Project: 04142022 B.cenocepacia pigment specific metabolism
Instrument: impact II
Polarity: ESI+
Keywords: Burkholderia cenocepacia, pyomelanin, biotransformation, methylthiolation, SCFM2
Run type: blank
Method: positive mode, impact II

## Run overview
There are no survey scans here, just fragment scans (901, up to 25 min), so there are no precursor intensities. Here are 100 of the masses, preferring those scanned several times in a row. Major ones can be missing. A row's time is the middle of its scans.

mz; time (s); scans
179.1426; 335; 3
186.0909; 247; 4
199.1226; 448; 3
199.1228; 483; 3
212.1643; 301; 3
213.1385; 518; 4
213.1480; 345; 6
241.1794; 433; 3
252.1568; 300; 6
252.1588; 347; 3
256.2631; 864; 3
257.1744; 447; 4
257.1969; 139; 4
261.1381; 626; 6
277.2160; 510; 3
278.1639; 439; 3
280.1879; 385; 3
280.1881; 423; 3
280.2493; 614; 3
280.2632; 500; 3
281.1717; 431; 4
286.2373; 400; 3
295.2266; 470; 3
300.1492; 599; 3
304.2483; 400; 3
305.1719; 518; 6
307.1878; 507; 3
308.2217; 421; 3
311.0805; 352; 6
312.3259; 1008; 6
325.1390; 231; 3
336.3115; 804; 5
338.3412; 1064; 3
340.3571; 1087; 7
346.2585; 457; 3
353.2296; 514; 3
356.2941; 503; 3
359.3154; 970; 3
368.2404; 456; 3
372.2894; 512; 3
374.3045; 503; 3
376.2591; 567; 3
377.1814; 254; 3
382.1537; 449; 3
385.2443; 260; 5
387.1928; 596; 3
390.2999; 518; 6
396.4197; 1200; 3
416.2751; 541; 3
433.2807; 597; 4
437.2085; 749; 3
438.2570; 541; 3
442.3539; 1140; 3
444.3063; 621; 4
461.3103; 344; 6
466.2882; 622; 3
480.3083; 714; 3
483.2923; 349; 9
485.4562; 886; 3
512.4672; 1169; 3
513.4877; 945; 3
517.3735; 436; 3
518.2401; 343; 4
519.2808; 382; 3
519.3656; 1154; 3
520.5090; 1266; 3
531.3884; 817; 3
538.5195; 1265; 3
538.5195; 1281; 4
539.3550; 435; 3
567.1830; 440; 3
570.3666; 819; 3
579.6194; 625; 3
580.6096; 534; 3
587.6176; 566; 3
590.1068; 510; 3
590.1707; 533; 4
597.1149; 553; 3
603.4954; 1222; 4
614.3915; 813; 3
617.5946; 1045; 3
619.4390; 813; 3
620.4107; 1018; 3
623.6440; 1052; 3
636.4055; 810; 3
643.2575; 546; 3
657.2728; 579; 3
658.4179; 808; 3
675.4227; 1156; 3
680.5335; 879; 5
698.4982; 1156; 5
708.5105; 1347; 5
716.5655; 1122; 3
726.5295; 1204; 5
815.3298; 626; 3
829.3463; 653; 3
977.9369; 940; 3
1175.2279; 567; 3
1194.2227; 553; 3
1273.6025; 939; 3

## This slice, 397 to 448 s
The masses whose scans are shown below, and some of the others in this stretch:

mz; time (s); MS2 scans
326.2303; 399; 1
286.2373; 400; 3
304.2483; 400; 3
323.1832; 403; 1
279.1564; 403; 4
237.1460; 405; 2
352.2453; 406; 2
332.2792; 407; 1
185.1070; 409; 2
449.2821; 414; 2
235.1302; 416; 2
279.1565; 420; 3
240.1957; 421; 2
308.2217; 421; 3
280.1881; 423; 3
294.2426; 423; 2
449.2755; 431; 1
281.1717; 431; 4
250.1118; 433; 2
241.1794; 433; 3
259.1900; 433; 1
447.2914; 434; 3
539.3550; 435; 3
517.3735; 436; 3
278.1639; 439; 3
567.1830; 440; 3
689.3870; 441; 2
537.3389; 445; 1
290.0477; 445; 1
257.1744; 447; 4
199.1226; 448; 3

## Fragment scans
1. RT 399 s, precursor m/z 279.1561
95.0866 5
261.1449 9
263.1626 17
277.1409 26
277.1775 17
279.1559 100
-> Composition C14H24NaO4+; not identified further. This scan alone may not settle the call.

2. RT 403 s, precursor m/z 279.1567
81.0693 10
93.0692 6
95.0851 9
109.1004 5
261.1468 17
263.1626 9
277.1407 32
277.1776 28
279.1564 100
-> C14H24NaO4+; most likely C14H24O4 as [M+Na]+. No structure assigned.

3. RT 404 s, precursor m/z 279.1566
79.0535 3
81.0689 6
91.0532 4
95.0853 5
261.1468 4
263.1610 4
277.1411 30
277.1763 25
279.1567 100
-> C14H24NaO4+; most likely C14H24O4 as [M+Na]+. No structure assigned.

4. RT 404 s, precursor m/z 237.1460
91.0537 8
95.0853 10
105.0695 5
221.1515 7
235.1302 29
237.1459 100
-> C12H22NaO3+; most likely C12H22O3 as [M+Na]+. No structure assigned.

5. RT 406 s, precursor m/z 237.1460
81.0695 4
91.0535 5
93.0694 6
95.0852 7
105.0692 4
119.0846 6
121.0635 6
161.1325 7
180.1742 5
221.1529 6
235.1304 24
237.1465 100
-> Ion formula probably C12H22NaO3+. This scan alone may not settle the call.

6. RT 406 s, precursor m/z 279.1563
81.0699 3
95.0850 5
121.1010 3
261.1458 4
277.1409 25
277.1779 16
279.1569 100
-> Composition C14H24NaO4+; not identified further. This scan alone may not settle the call.

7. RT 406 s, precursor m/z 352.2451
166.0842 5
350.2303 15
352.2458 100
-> Ion formula probably C18H35NNaO4+.

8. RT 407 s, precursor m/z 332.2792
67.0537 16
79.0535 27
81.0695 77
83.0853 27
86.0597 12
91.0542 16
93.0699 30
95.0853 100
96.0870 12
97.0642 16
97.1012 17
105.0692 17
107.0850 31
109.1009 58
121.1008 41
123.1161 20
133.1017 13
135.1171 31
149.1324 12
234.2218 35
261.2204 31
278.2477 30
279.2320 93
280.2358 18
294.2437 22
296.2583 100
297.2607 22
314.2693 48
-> Composition C18H38NO4+; not identified further.
Peak assignments: 67.0537 C5H7+; 79.0535 C6H7+; 81.0695 C6H9+; 83.0853 C6H11+; 86.0597 C4H8NO+; 91.0542 C7H7+; 93.0699 C7H9+; 95.0853 C7H11+; 97.0642 C6H9O+; 97.1012 C7H13+; 105.0692 C8H9+; 107.0850 C8H11+; 109.1009 C8H13+; 121.1008 C9H13+; 123.1161 C9H15+; 133.1017 C10H13+; 135.1171 C10H15+; 149.1324 C11H17+; 234.2218 C16H28N+; 261.2204 C18H29O+; 278.2477 C18H32NO+; 279.2320 C18H31O2+; 296.2583 C18H34NO2+; 314.2693 C18H36NO3+

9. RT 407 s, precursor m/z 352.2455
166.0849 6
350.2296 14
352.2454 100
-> Composition C18H35NNaO4+; not identified further. Another ion of the same compound would help confirm this.

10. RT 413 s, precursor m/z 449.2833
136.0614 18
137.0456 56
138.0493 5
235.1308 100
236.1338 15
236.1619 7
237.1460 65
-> Small ions: 137.0456 C5H5N4O+, 136.0614 C5H6N5+. No formula scored well. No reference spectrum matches.

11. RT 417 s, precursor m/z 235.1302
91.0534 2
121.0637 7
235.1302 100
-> Ion formula probably C12H20NaO3+. Another ion of the same compound would help confirm this.
Peak assignments: 91.0534 C7H7+; 121.0637 C8H9O+; 235.1302 C12H20NaO3+ (precursor)

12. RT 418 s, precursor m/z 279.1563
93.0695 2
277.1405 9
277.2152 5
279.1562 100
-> Ion formula probably C14H24NaO4+.

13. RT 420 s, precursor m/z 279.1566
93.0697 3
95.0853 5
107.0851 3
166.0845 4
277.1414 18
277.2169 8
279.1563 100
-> C14H24NaO4+; most likely C14H24O4 as [M+Na]+. No structure assigned.

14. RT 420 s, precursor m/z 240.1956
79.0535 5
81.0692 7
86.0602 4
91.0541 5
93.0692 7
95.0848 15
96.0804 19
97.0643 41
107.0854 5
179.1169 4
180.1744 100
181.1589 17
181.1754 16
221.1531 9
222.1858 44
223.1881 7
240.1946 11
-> C14H26NO2+; most likely C14H25NO2 as [M+H]+. No structure assigned.
Peak assignments: 79.0535 C6H7+; 81.0692 C6H9+; 86.0602 C4H8NO+; 91.0541 C7H7+; 93.0692 C7H9+; 95.0848 C7H11+; 96.0804 C6H10N+; 97.0643 C6H9O+; 107.0854 C8H11+; 180.1744 C12H22N+; 181.1589 C12H21O+; 240.1946 C14H26NO2+ (precursor)
Candidates for C14H25NO2 [M+H]+, with the chance of each: N-[(2R,3S,8Z)-3-hydroxydodeca-8,11-dien-2-yl]acetamide, C=CCC=CCCCCC(O)C(C)NC(C)=O (11%); something else (89%)

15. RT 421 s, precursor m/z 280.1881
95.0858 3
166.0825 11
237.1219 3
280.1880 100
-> Composition C14H27NNaO3+; not identified further. This scan alone may not settle the call.
Peak assignments: 95.0858 C7H11+; 166.0825 C7H13NNaO2+; 280.1880 C14H27NNaO3+ (precursor)
Candidates for C14H27NO3 [M+Na]+, with the chance of each: N-Lauroylglycine, CCCCCCCCCCCC(=O)NCC(=O)O (15%); something else (85%)

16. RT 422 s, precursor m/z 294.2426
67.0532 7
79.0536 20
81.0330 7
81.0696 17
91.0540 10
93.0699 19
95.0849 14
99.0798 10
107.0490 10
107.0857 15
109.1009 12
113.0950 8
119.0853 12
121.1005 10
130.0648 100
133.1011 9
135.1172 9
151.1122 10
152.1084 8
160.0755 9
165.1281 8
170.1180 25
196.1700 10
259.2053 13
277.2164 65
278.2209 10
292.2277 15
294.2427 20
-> Composition C18H32NO2+; not identified further.
Peak assignments: 67.0532 C5H7+; 79.0536 C6H7+; 81.0330 C5H5O+; 81.0696 C6H9+; 91.0540 C7H7+; 93.0699 C7H9+; 95.0849 C7H11+; 99.0798 C6H11O+; 107.0490 C7H7O+; 107.0857 C8H11+; 109.1009 C8H13+; 113.0950 C7H13O+; 119.0853 C9H11+; 121.1005 C9H13+; 133.1011 C10H13+; 135.1172 C10H15+; 151.1122 C10H15O+; 170.1180 C9H16NO2+; 196.1700 C12H22NO+; 259.2053 C18H27O+; 277.2164 C18H29O2+; 294.2427 C18H32NO2+ (precursor)

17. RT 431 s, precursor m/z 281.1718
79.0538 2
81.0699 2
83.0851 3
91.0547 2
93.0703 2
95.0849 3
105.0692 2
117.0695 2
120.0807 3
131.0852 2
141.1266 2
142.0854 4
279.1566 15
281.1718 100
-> Small ions: 120.0807 C8H10N+, 95.0849 C7H11+, 83.0851 C6H11+, 81.0699 C6H9+, 79.0538 C6H7+. No formula scored well. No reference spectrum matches.

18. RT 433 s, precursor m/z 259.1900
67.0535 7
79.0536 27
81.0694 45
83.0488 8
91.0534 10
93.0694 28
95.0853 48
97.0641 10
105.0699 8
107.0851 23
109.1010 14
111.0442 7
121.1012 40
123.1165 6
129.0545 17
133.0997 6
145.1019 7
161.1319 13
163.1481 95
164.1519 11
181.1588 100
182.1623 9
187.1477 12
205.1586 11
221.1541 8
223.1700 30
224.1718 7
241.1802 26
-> Composition C14H27O4+; not identified further.
Peak assignments: 67.0535 C5H7+; 79.0536 C6H7+; 81.0694 C6H9+; 83.0488 C5H7O+; 91.0534 C7H7+; 93.0694 C7H9+; 95.0853 C7H11+; 97.0641 C6H9O+; 105.0699 C8H9+; 107.0851 C8H11+; 109.1010 C8H13+; 111.0442 C6H7O2+; 121.1012 C9H13+; 123.1165 C9H15+; 129.0545 C6H9O3+; 161.1319 C12H17+; 163.1481 C12H19+; 181.1588 C12H21O+; 187.1477 C14H19+; 205.1586 C14H21O+

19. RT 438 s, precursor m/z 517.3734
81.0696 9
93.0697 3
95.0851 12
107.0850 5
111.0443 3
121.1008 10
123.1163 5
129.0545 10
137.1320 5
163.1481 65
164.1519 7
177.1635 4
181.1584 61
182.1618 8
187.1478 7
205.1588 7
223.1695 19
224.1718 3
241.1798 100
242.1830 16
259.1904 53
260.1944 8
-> Composition C28H53O8+; not identified further.
Peak assignments: 81.0696 C6H9+; 95.0851 C7H11+; 107.0850 C8H11+; 121.1008 C9H13+; 123.1163 C9H15+; 129.0545 C6H9O3+; 137.1320 C10H17+; 163.1481 C12H19+; 181.1584 C12H21O+; 187.1478 C14H19+; 205.1588 C14H21O+; 223.1695 C14H23O2+; 241.1798 C14H25O3+; 259.1904 C14H27O4+

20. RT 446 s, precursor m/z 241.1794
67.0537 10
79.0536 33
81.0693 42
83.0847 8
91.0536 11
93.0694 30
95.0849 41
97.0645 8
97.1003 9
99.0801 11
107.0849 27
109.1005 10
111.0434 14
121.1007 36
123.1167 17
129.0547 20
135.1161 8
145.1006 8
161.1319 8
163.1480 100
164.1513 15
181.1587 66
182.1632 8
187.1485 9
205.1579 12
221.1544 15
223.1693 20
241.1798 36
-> Composition C14H25O3+; not identified further.
Peak assignments: 67.0537 C5H7+; 79.0536 C6H7+; 81.0693 C6H9+; 83.0847 C6H11+; 91.0536 C7H7+; 93.0694 C7H9+; 95.0849 C7H11+; 97.0645 C6H9O+; 97.1003 C7H13+; 99.0801 C6H11O+; 107.0849 C8H11+; 109.1005 C8H13+; 111.0434 C6H7O2+; 121.1007 C9H13+; 123.1167 C9H15+; 129.0547 C6H9O3+; 135.1161 C10H15+; 145.1006 C11H13+; 161.1319 C12H17+; 163.1480 C12H19+; 181.1587 C12H21O+; 187.1485 C14H19+; 205.1579 C14H21O+; 223.1693 C14H23O2+; 241.1798 C14H25O3+ (precursor)

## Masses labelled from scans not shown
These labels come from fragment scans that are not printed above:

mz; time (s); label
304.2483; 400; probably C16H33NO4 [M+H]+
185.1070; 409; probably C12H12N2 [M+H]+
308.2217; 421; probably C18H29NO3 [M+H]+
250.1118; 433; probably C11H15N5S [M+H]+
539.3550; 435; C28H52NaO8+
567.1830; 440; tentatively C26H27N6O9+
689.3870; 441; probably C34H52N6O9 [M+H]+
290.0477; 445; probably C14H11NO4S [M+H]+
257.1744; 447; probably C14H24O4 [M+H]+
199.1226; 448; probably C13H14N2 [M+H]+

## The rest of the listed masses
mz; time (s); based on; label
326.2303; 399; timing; probably [M+Na]+ of the molecule that gives 304.2483 (C16H33NO4)
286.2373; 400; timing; probably [M+H-H2O]+ of the molecule that gives 304.2483 (C16H33NO4)
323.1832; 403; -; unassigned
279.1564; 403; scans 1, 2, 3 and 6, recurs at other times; probably C14H24O4 [M+Na]+ (perhaps background, or a peak's tail)
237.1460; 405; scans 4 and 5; probably C12H22O3 [M+Na]+
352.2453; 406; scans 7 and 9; tentatively C18H35NNaO4+
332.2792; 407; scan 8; C18H38NO4+
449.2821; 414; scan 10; unassigned
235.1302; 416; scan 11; tentatively C12H20NaO3+
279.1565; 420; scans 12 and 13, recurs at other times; probably C14H24O4 [M+Na]+ (perhaps background, or a peak's tail)
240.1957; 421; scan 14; probably C14H25NO2 [M+H]+
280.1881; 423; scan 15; probably C14H27NNaO3+
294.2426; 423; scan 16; C18H32NO2+
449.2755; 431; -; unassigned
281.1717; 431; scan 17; unassigned
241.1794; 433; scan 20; C14H25O3+
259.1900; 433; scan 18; C14H27O4+
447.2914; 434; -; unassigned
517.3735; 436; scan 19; C28H53O8+
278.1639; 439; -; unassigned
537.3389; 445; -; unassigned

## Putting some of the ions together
- At 400 s, 3 masses probably come from one molecule, C16H33NO4: 304.2483 [M+H]+, 326.2303 [M+Na]+ and 286.2373 [M+H-H2O]+.